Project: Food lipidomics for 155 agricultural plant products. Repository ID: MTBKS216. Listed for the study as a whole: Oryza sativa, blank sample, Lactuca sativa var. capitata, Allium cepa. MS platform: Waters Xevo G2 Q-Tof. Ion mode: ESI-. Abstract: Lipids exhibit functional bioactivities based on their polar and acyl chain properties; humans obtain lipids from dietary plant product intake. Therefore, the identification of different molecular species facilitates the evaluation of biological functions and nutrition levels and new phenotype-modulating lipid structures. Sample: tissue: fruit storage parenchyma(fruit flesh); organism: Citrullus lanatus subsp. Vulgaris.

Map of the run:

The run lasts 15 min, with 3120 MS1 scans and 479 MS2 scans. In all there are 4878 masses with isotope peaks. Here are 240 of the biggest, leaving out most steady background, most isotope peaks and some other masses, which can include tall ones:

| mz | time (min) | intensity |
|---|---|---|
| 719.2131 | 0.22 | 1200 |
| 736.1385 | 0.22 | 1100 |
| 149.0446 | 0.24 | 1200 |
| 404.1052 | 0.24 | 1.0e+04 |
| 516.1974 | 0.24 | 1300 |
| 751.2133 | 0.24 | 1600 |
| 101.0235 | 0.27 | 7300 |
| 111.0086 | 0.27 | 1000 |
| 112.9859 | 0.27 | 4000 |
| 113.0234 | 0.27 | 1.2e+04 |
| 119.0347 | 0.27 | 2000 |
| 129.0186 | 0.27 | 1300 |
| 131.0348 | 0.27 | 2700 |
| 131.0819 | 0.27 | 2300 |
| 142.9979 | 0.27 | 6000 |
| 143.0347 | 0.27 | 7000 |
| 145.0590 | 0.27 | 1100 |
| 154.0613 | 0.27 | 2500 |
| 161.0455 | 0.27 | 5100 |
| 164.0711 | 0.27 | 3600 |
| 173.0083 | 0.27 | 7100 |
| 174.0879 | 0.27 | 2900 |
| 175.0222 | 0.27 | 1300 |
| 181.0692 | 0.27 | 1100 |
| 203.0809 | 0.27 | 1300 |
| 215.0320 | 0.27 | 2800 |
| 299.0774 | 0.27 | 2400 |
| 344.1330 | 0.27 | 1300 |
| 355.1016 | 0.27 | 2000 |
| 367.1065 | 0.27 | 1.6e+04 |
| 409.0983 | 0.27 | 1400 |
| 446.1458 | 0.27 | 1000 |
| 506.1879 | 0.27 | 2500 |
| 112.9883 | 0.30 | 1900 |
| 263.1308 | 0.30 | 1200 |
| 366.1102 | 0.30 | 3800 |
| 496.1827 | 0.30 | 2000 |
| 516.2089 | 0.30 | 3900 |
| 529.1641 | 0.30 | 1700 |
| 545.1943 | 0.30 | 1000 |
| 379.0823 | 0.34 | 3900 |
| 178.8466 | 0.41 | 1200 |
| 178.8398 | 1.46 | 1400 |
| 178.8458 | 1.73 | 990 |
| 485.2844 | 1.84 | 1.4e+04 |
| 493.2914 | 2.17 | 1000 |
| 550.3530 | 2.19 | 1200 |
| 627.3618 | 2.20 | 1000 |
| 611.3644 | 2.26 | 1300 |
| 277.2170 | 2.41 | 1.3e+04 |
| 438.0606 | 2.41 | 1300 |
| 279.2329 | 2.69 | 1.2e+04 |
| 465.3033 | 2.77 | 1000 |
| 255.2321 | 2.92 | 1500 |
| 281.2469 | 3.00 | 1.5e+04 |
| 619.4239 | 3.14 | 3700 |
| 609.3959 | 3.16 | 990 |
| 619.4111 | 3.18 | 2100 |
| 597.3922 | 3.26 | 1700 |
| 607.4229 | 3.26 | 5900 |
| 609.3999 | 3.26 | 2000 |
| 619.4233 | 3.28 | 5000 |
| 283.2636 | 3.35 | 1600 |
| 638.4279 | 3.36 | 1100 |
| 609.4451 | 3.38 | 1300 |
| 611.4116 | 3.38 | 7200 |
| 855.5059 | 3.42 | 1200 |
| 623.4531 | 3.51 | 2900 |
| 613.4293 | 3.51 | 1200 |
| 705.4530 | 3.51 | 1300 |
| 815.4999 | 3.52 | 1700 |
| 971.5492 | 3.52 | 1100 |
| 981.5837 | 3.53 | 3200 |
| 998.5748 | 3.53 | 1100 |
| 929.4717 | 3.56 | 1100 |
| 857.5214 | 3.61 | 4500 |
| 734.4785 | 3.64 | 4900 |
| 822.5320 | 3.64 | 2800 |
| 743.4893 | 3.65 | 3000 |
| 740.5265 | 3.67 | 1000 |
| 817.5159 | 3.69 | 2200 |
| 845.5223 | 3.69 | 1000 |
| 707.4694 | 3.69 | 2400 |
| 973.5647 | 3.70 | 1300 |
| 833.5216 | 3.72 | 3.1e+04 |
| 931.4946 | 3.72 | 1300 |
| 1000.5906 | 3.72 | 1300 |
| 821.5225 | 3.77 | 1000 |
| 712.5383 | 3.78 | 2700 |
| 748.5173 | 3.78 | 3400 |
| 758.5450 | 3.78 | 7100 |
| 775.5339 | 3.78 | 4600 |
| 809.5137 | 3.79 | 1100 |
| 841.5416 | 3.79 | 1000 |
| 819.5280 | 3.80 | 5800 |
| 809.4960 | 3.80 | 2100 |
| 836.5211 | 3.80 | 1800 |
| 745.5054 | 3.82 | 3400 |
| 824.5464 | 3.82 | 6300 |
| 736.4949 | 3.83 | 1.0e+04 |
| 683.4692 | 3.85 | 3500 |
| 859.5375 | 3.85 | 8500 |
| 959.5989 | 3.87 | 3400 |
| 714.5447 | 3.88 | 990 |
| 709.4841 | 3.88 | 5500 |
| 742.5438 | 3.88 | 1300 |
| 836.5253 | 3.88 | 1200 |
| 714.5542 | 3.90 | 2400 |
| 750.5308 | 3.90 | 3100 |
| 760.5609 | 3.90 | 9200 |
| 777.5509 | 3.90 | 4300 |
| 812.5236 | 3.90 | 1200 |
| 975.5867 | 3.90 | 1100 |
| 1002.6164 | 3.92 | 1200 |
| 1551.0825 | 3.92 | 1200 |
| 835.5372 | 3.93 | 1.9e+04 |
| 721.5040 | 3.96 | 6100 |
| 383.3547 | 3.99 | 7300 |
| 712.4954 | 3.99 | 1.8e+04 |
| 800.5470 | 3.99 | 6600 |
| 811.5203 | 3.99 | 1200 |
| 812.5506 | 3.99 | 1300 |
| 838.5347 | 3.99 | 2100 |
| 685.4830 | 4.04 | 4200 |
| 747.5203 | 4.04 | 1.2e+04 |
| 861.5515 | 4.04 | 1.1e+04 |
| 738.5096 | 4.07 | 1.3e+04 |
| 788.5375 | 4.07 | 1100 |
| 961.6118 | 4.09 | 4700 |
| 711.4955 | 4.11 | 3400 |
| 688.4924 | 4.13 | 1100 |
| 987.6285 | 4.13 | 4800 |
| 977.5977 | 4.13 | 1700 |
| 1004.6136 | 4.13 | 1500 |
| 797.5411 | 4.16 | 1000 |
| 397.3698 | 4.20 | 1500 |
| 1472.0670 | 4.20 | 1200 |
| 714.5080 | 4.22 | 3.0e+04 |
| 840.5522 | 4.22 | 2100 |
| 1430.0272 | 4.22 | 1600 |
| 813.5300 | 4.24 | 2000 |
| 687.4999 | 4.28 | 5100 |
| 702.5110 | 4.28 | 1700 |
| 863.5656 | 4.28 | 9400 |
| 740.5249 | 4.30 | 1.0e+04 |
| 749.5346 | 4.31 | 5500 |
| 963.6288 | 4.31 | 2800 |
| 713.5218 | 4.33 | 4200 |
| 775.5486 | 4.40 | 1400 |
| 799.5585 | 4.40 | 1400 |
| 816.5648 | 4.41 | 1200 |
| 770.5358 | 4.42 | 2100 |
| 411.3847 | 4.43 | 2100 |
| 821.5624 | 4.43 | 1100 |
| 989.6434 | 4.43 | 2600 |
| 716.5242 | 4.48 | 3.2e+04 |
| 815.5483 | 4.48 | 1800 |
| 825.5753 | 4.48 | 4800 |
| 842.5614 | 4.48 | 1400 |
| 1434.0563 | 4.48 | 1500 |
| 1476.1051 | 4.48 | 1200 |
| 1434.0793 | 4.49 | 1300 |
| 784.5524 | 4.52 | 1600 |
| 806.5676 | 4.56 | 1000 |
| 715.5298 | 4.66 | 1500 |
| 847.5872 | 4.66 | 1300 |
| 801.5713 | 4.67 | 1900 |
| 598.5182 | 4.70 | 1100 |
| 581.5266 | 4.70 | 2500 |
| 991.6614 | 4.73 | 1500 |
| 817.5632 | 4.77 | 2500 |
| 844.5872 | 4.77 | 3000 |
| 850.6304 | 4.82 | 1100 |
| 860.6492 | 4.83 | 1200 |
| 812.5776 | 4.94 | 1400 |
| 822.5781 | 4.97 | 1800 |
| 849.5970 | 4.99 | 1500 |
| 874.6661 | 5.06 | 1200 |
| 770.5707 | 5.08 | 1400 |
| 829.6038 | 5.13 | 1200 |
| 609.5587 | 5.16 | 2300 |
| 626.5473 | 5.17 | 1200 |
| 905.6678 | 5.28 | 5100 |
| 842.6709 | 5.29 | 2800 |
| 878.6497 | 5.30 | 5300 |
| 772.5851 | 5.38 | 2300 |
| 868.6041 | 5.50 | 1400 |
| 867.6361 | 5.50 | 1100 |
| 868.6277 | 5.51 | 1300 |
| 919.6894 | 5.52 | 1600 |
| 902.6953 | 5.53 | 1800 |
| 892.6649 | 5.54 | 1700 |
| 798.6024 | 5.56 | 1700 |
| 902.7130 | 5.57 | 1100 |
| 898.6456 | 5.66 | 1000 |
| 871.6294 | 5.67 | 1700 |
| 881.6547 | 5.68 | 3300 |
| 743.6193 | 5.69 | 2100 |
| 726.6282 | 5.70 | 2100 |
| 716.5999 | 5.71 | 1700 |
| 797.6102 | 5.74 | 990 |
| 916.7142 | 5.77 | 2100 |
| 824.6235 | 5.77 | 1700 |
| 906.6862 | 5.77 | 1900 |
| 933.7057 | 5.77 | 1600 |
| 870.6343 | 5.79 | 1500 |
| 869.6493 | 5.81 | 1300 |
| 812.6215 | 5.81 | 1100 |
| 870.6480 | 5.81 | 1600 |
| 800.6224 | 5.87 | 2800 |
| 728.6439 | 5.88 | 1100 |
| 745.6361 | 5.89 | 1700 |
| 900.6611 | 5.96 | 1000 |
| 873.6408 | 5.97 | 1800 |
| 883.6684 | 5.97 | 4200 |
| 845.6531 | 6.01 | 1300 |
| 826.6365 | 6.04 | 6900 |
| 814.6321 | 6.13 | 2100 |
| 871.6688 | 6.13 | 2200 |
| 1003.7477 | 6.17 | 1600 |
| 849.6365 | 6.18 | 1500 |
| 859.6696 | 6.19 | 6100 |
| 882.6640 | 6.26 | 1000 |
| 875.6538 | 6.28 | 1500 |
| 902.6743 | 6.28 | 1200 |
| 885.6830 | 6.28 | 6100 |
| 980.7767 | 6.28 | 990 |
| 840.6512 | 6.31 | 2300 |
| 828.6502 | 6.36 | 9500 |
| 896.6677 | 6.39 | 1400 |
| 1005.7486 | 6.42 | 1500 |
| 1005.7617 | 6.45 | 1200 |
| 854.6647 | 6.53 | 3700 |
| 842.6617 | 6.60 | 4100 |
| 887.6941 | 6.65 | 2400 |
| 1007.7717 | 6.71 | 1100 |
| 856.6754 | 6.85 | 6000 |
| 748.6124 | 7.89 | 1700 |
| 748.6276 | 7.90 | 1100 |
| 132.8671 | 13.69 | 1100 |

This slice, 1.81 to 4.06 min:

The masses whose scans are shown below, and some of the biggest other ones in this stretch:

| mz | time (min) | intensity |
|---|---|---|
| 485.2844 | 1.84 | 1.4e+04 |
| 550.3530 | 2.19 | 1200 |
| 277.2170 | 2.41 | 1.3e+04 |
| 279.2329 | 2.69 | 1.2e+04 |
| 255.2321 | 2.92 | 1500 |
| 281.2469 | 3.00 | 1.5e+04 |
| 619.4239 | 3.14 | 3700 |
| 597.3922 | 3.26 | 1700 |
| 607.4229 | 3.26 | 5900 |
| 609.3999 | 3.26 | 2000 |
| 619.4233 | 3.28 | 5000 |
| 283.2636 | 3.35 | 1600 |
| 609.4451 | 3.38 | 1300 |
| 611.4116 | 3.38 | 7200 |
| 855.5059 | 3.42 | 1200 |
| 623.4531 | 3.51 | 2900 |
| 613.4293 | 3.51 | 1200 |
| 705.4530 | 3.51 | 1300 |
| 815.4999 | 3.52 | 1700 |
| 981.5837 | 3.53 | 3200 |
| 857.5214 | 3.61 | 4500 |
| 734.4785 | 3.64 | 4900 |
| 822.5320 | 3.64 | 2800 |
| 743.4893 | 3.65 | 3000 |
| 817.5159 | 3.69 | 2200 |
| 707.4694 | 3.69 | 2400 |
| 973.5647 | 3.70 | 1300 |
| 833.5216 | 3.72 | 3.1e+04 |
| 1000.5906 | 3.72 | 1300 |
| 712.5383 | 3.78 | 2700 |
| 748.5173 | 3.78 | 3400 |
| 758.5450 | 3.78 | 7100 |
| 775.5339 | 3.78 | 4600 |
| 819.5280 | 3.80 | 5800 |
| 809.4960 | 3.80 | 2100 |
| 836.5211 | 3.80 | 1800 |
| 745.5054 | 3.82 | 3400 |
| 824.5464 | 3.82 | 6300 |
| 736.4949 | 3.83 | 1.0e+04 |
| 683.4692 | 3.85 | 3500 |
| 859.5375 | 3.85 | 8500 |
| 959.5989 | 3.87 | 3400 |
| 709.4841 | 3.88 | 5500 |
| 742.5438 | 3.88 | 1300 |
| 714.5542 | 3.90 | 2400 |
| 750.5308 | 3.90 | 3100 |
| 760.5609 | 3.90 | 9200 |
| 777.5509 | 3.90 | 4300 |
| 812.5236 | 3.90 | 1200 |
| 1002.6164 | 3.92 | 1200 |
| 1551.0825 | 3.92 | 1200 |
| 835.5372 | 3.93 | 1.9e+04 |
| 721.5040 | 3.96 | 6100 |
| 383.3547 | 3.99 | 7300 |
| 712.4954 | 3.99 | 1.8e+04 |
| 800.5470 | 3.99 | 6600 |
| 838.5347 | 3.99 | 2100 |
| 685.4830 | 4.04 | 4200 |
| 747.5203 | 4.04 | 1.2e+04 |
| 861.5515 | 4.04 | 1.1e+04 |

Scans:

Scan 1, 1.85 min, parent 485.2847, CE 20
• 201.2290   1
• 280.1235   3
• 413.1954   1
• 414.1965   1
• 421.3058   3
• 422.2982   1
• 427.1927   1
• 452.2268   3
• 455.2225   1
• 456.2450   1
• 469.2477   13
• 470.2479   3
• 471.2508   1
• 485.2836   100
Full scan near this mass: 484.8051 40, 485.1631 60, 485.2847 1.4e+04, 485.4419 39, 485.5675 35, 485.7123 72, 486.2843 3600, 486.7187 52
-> Ion formula probably C29H42O4P-. This scan alone may not settle the call.

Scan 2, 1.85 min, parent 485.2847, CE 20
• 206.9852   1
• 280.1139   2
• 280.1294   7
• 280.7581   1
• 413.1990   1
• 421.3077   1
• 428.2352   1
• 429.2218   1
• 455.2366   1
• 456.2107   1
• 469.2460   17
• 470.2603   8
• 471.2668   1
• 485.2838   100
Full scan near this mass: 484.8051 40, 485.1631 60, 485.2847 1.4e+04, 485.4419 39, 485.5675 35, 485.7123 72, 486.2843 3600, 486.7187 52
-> Ion formula probably C29H42O4P-. This scan alone may not settle the call.

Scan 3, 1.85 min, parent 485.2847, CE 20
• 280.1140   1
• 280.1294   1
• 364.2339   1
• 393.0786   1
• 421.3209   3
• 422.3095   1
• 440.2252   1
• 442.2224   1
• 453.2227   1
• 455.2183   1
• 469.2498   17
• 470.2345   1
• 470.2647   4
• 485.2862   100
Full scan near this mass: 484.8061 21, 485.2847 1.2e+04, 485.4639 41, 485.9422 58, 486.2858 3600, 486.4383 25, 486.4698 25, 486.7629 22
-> [M-H]- of C29H43O4P; best candidate, uncertain: CC(C)(C)c1cc2c(c(C(C)(C)C)c1)OP(=O)(O)Oc1c(cc(C(C)(C)C)cc1C(C)(C)C)C2. This scan alone may not settle the call.
Peak assignments:
469.2498: C28H38O4P- (loss of CH4)
485.2862: C29H42O4P- (precursor)
Candidates for C29H43O4P [M-H]-, with the chance of each:
CC(C)(C)c1cc2c(c(C(C)(C)C)c1)OP(=O)(O)Oc1c(cc(C(C)(C)C)cc1C(C)(C)C)C2: 58%
other: 42%

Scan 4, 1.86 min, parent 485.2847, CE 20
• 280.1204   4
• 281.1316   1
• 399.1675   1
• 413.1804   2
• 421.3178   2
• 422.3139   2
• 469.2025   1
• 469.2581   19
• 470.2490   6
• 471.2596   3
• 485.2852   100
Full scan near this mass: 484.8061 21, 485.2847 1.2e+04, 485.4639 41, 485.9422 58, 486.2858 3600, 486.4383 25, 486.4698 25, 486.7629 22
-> Ion formula probably C29H42O4P-. This scan alone may not settle the call.

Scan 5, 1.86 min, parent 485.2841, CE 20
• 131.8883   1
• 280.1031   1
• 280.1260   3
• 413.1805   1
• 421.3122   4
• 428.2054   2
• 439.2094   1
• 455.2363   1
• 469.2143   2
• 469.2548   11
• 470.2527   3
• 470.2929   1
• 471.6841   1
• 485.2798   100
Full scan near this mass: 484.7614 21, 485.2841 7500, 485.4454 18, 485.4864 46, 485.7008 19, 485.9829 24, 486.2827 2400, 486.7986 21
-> Ion formula probably C29H42O4P-. This scan alone may not settle the call.

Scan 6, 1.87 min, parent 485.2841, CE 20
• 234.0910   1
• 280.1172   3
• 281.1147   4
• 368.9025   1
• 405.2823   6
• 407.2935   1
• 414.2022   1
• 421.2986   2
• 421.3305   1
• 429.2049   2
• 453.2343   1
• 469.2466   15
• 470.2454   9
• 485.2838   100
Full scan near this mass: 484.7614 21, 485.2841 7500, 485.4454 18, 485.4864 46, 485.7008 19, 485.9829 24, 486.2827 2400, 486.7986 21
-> Ion formula probably C29H42O4P-. This scan alone may not settle the call.

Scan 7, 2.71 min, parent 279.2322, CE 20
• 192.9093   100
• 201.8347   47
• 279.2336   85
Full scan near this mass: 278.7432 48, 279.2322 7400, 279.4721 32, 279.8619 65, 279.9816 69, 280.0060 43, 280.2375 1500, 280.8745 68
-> Ion formula probably C18H31O2-. This scan alone may not settle the call.

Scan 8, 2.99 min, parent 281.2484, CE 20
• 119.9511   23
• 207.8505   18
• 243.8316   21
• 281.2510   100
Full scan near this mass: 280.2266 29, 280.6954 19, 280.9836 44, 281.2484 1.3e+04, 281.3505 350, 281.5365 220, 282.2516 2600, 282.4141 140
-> Ion formula probably C18H33O2-.

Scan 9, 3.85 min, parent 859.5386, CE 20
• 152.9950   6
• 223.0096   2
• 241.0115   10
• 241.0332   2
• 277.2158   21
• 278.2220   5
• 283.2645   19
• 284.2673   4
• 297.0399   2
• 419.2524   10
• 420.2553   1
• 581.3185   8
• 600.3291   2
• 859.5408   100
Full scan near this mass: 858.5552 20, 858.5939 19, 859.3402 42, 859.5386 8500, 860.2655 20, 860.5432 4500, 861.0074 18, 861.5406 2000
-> PI 18:0_18:3, C45H81O13P, [M-H]-; phosphatidylinositol by its class-specific fragments. Double-bond positions are not determined.
Peak assignments:
152.9950: C3H6O5P-
223.0096: C6H7O9-
241.0115: C6H10O8P-
277.2158: C18H29O2-
283.2645: C18H35O2-
859.5408: C45H80O13P- (precursor)

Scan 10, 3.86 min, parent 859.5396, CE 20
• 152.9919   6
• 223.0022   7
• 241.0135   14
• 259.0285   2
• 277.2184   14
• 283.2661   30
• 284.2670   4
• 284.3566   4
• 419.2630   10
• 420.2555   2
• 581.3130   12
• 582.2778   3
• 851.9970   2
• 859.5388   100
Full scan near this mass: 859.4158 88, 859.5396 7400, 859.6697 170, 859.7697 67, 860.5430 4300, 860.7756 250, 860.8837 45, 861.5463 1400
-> The fragments point to phosphatidylinositol: PI 18:0_18:3, C45H81O13P, [M-H]-.
Peak assignments:
223.0022: C6H8O7P-
277.2184: C18H29O2-
283.2661: C18H35O2-
419.2630: C21H39O8-
581.3130: C27H50O11P-
859.5388: C45H80O13P- (precursor)

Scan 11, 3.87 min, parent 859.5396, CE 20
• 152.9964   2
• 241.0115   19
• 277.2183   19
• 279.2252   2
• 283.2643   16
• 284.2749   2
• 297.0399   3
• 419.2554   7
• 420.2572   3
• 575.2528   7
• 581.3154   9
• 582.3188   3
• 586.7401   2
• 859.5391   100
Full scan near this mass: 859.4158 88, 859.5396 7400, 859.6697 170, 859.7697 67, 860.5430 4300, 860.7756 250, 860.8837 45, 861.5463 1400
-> phosphatidylinositol; PI 18:0_18:3; C45H81O13P; [M-H]-.
Peak assignments:
152.9964: C3H6O5P-
241.0115: C6H10O8P-
277.2183: C18H29O2-
283.2643: C18H35O2-
419.2554: C21H40O6P-
859.5391: C45H80O13P- (precursor)

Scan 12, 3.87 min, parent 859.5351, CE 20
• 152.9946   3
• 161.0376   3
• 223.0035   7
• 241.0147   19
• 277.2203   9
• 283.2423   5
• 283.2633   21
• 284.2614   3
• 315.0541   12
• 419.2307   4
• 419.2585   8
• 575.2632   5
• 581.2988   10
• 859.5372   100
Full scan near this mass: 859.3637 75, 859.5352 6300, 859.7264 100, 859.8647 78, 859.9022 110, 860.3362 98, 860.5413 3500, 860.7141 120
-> Likely formula C45H81O13P ([M-H]-, ion C45H80O13P-). Class: Glycerophospholipids.
Peak assignments:
161.0376: C6H10O3P-
283.2423: C21H31-
283.2633: C18H35O2-
419.2307: C20H35O9-
575.2632: C27H44O11P-
859.5372: C45H80O13P- (precursor)

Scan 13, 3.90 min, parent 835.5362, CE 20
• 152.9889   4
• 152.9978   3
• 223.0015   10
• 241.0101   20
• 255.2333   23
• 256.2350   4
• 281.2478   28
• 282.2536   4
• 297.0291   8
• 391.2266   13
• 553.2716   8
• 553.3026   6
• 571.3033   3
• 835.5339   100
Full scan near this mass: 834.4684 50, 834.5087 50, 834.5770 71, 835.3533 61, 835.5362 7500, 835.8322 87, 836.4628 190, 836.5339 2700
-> Lipid: PI 16:0_18:1 (C43H81O13P, [M-H]-).
Peak assignments:
223.0015: C6H8O7P-
255.2333: C16H31O2-
281.2478: C18H33O2-
553.3026: C22H50O13P-
835.5339: C43H80O13P- (precursor)

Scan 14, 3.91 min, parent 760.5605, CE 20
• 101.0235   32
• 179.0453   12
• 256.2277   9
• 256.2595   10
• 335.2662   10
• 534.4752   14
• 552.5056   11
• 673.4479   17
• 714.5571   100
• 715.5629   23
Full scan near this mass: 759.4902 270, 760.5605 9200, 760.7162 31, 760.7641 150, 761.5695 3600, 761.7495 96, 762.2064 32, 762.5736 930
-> Ion formula C41H78NO11-; adduct and structure open. Class: Sphingolipids.
Peak assignments:
101.0235: C4H5O3-
256.2277: C15H30NO2-
534.4752: C30H64NO6-
714.5571: C40H76NO9- (loss of CH2O2)

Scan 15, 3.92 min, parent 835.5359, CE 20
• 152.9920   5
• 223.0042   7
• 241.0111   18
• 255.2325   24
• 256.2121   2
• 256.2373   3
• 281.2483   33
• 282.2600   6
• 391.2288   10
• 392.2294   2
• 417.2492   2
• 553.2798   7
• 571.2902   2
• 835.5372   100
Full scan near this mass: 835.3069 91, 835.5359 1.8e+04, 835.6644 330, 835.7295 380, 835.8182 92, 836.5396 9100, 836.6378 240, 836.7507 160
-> Lipid: PI 16:0_18:1 (C43H81O13P, [M-H]-).
Peak assignments:
241.0111: C6H10O8P-
255.2325: C16H31O2-
281.2483: C18H33O2-
391.2288: C26H31O3-
417.2492: C21H37O8-
553.2798: C25H46O11P-
571.2902: C25H48O12P-
835.5372: C43H80O13P- (precursor)

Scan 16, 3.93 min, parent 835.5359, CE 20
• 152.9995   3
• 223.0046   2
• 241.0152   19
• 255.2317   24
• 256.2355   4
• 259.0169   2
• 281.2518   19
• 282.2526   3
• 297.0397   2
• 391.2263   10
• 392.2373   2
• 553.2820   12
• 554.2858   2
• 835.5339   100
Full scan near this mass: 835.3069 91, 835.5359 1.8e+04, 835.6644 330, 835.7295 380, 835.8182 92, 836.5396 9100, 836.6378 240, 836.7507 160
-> Likely formula C43H81O13P ([M-H]-, ion C43H80O13P-). Class: Glycerophospholipids.
Peak assignments:
255.2317: C16H31O2-
259.0169: C13H8O4P-
553.2820: C25H46O11P-
835.5339: C43H80O13P- (precursor)

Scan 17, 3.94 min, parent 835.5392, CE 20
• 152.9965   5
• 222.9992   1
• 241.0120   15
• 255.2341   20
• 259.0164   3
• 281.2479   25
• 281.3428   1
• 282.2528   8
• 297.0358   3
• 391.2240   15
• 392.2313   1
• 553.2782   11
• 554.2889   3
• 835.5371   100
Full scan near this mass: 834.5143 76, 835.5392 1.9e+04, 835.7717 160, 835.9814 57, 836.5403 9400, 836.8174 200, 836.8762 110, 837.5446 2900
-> PI 16:0_18:1, C43H81O13P, [M-H]-; phosphatidylinositol by its class-specific fragments.
Peak assignments:
152.9965: C3H6O5P-
241.0120: C6H10O8P-
255.2341: C16H31O2-
259.0164: C13H8O4P-
281.2479: C18H33O2-
391.2240: C19H36O6P-
553.2782: C25H46O11P-
835.5371: C43H80O13P- (precursor)

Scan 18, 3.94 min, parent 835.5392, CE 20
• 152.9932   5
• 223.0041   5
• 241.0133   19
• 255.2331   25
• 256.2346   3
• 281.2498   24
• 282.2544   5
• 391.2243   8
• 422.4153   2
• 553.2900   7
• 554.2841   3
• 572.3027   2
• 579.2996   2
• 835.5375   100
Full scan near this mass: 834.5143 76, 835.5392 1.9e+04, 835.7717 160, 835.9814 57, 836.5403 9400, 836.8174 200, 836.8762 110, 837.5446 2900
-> Lipid: PI 16:0_18:1 (C43H81O13P, [M-H]-).
Peak assignments:
255.2331: C16H31O2-
281.2498: C18H33O2-
391.2243: C19H36O6P-
835.5375: C43H80O13P- (precursor)

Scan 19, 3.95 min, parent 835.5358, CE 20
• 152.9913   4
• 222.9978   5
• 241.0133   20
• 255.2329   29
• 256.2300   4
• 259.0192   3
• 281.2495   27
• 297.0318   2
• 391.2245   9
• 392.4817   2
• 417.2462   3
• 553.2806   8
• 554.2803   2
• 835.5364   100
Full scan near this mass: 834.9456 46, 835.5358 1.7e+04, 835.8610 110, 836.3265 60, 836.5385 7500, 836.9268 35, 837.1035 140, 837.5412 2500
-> The fragments point to phosphatidylinositol: PI 16:0_18:1, C43H81O13P, [M-H]-.
Peak assignments:
255.2329: C16H31O2-
281.2495: C18H33O2-
297.0318: C16H10O4P-
391.2245: C19H36O6P-
417.2462: C28H33O3-
553.2806: C25H46O11P-
835.5364: C43H80O13P- (precursor)

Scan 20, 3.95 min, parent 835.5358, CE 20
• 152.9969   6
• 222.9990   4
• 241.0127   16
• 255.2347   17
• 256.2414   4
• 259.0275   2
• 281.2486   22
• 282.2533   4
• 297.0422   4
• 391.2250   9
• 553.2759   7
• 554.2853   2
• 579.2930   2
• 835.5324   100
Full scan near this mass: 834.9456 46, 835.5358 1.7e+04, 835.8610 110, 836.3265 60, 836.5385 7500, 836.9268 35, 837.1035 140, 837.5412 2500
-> Lipid: PI 16:0_18:1 (C43H81O13P, [M-H]-).
Peak assignments:
152.9969: C3H6O5P-
241.0127: C6H10O8P-
255.2347: C16H31O2-
281.2486: C18H33O2-
297.0422: C16H9O6-
391.2250: C19H36O6P-
553.2759: C25H46O11P-
579.2930: C27H48O11P-
835.5324: C43H80O13P- (precursor)

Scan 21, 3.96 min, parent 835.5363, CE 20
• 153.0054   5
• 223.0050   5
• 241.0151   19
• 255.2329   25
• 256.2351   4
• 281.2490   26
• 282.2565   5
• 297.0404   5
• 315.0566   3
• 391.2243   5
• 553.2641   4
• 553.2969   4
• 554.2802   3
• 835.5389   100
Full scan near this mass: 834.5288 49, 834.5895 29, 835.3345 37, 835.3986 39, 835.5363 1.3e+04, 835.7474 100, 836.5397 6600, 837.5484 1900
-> Likely formula C43H81O13P ([M-H]-, ion C43H80O13P-).
Peak assignments:
255.2329: C16H31O2-
281.2490: C18H33O2-
297.0404: C16H9O6-
391.2243: C19H36O6P-
553.2969: C22H50O13P-
835.5389: C43H80O13P- (precursor)

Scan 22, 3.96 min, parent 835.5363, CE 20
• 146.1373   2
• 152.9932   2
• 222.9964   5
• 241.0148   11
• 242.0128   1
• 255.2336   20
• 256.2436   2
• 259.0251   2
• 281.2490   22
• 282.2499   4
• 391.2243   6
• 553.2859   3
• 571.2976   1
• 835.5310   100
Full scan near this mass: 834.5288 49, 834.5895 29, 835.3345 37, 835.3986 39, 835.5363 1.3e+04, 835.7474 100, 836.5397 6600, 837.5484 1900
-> Likely formula C43H81O13P ([M-H]-, ion C43H80O13P-). Class: Glycerophospholipids.
Peak assignments:
255.2336: C16H31O2-
259.0251: C13H7O6-
281.2490: C18H33O2-
391.2243: C19H36O6P-
835.5310: C43H80O13P- (precursor)

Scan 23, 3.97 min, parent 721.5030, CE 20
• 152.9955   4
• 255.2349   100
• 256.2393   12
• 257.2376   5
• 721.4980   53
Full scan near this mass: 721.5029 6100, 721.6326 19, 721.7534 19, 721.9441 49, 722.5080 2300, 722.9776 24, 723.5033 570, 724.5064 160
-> Fragments are those of a phosphatidylglycerol (or its isomer BMP). Mass fits PG 16:0_16:0, C38H75O10P, as [M-H]-.
Peak assignments:
152.9955: C3H6O5P-
255.2349: C16H31O2-
721.4980: C38H74O10P- (precursor)

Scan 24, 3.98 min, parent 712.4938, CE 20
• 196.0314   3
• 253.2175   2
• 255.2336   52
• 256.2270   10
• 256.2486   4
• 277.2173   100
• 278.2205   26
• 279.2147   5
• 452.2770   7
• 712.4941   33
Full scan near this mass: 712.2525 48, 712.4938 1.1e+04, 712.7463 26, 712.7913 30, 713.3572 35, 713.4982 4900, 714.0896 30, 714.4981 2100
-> Likely formula C39H72NO8P ([M-H]-, ion C39H71NO8P-). Class: Glycerophospholipids.
Peak assignments:
255.2336: C16H31O2-
256.2270: C15H30NO2-
277.2173: C18H29O2-
452.2770: C21H43NO7P-
712.4941: C39H71NO8P- (precursor)

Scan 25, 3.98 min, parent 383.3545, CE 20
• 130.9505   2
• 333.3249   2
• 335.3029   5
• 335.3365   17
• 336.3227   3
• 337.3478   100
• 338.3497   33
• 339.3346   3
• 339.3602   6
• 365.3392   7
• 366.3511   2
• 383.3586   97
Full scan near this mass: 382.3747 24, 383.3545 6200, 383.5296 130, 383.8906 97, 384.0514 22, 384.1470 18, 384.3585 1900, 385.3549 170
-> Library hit: 2-Hydroxylignoceric acid; C24H48O3; [M-H]-; CCCCCCCCCCCCCCCCCCCCCCC(O)C(=O)O. The spectrum does not place double bonds or branches.
Peak assignments:
337.3478: C23H45O- (loss of CH2O2)

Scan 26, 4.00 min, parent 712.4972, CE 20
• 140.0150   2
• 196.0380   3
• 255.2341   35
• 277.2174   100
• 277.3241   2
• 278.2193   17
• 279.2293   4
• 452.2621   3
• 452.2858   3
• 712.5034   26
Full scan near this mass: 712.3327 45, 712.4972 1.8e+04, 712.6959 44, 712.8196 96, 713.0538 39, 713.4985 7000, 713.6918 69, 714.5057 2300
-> Fragments are those of a phosphatidylethanolamine. Mass fits PE 16:0_18:3, C39H72NO8P, as [M-H]-.
Peak assignments:
255.2341: C16H31O2-
277.2174: C18H29O2-

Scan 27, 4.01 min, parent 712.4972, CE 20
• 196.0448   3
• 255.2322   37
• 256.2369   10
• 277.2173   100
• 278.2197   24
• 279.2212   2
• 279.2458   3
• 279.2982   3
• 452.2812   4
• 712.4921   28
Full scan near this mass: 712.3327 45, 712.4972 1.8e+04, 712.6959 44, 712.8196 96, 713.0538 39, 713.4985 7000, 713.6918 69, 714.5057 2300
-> Likely formula C39H72NO8P ([M-H]-, ion C39H71NO8P-). Class: Glycerophospholipids.
Peak assignments:
255.2322: C16H31O2-
277.2173: C18H29O2-
452.2812: C21H43NO7P-
712.4921: C39H71NO8P- (precursor)

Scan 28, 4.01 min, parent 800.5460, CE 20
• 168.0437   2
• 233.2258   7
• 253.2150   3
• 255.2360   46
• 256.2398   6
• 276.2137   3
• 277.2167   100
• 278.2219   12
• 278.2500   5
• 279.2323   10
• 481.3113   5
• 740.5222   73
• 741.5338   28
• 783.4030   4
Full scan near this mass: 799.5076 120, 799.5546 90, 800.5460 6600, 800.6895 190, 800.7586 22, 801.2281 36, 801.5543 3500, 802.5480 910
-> Likely formula C42H78NO8P ([M+HCOO]-, ion C43H79NO10P-). Class: Glycerophospholipids.
Peak assignments:
277.2167: C18H29O2-
278.2500: C18H32NO-
279.2323: C18H31O2-
481.3113: C27H46O5P-
740.5222: C41H75NO8P- (loss of C2H4O2)
741.5338: C41H76NO8P-•

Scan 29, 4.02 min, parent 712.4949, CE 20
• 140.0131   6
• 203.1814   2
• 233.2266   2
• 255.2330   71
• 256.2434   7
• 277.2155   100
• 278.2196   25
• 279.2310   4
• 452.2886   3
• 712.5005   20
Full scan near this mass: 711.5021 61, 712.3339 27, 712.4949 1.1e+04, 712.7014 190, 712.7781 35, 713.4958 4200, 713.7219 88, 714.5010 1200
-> Level 3: PE 16:0_18:3 | C39H72NO8P | [M-H]-.
Peak assignments:
255.2330: C16H31O2-
712.5005: C39H71NO8P- (precursor)

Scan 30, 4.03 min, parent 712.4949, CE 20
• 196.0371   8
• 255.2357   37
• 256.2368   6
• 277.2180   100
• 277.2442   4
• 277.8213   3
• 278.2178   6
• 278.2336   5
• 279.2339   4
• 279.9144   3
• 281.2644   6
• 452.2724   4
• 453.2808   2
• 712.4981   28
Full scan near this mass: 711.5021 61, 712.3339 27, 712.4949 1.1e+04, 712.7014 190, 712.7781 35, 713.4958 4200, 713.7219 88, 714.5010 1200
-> Likely formula C39H72NO8P ([M-H]-, ion C39H71NO8P-). Class: Glycerophospholipids.
Peak assignments:
196.0371: C5H11NO5P-
277.2180: C18H29O2-
278.2336: C14H32NO4-
712.4981: C39H71NO8P- (precursor)

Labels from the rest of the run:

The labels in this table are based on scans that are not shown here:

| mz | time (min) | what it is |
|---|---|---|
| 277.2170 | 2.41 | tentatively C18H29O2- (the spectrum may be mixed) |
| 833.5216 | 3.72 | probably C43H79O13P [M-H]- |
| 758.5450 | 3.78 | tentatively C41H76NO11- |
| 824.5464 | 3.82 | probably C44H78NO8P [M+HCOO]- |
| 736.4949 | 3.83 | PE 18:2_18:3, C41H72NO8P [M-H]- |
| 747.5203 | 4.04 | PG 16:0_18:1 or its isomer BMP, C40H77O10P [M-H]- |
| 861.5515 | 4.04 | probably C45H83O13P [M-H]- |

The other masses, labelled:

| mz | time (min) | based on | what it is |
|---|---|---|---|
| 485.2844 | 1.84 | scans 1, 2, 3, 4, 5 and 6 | tentatively CC(C)(C)c1cc2c(c(C(C)(C)C)c1)OP(=O)(O)Oc1c(cc(C(C)(C)C)cc1C(C)(C)C)C2, C29H43O4P [M-H]-, usually a lab contaminant |
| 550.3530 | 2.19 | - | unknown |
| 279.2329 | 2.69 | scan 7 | tentatively C18H31O2- |
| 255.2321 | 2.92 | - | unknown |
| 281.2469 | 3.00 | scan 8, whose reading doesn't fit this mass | unknown |
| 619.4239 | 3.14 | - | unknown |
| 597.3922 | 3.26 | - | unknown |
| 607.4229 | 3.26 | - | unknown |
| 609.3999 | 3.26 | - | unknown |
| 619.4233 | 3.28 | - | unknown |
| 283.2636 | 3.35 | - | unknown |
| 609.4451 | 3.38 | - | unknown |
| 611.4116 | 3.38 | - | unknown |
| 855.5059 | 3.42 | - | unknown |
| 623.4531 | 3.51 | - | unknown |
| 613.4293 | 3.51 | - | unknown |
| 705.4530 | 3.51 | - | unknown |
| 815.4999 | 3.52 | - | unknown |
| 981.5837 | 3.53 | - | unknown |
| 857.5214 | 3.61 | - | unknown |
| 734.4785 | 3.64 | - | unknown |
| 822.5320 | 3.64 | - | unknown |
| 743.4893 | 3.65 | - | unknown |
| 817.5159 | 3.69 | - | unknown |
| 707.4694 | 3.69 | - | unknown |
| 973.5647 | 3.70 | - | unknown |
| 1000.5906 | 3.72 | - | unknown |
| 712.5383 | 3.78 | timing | probably [M-H]- of the molecule that gives 758.5450 (tentatively C40H75NO9) |
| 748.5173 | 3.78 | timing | probably [M+Cl]- of the molecule that gives 758.5450 (tentatively C40H75NO9) |
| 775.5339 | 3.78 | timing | probably [M+NO3]- of the molecule that gives 758.5450 (tentatively C40H75NO9) |
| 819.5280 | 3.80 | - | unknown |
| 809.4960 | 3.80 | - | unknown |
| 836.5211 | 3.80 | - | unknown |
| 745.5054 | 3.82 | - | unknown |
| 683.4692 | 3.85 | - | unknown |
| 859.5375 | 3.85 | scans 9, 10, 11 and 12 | PI 18:0_18:3, C45H81O13P [M-H]- |
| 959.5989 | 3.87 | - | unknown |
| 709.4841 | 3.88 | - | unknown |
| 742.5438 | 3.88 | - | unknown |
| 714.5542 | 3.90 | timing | probably [M-H]- of the molecule that gives 760.5609 (C40H77NO9) |
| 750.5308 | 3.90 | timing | probably [M+Cl]- of the molecule that gives 760.5609 (C40H77NO9) |
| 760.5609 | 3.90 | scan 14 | C41H78NO11-, which with 714.5542, 750.5308 and 777.5509 fits [M+HCOO]- of C40H77NO9 |
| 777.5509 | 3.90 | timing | probably [M+NO3]- of the molecule that gives 760.5609 (C40H77NO9) |
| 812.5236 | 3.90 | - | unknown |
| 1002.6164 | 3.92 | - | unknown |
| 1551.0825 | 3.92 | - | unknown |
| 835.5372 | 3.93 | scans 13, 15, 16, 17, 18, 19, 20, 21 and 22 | PI 16:0_18:1, C43H81O13P [M-H]- |
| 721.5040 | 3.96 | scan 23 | PG 16:0_16:0 or its isomer BMP, C38H75O10P [M-H]- |
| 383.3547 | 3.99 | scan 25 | putatively 2-Hydroxylignoceric acid or an isomer, C24H48O3 [M-H]- |
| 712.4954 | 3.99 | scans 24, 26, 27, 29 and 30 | PE 16:0_18:3, C39H72NO8P [M-H]- |
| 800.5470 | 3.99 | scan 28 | probably C42H78NO8P [M+HCOO]- |
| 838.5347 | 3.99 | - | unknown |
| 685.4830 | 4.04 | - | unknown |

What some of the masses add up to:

- At 3.78 min, 4 masses probably come from one molecule, C40H75NO9: 758.5450 [M+HCOO]-, 712.5383 [M-H]-, 748.5173 [M+Cl]- and 775.5339 [M+NO3]-.
- At 3.90 min, 4 masses probably come from one molecule, C40H77NO9: 760.5609 [M+HCOO]-, 714.5542 [M-H]-, 750.5308 [M+Cl]- and 777.5509 [M+NO3]-.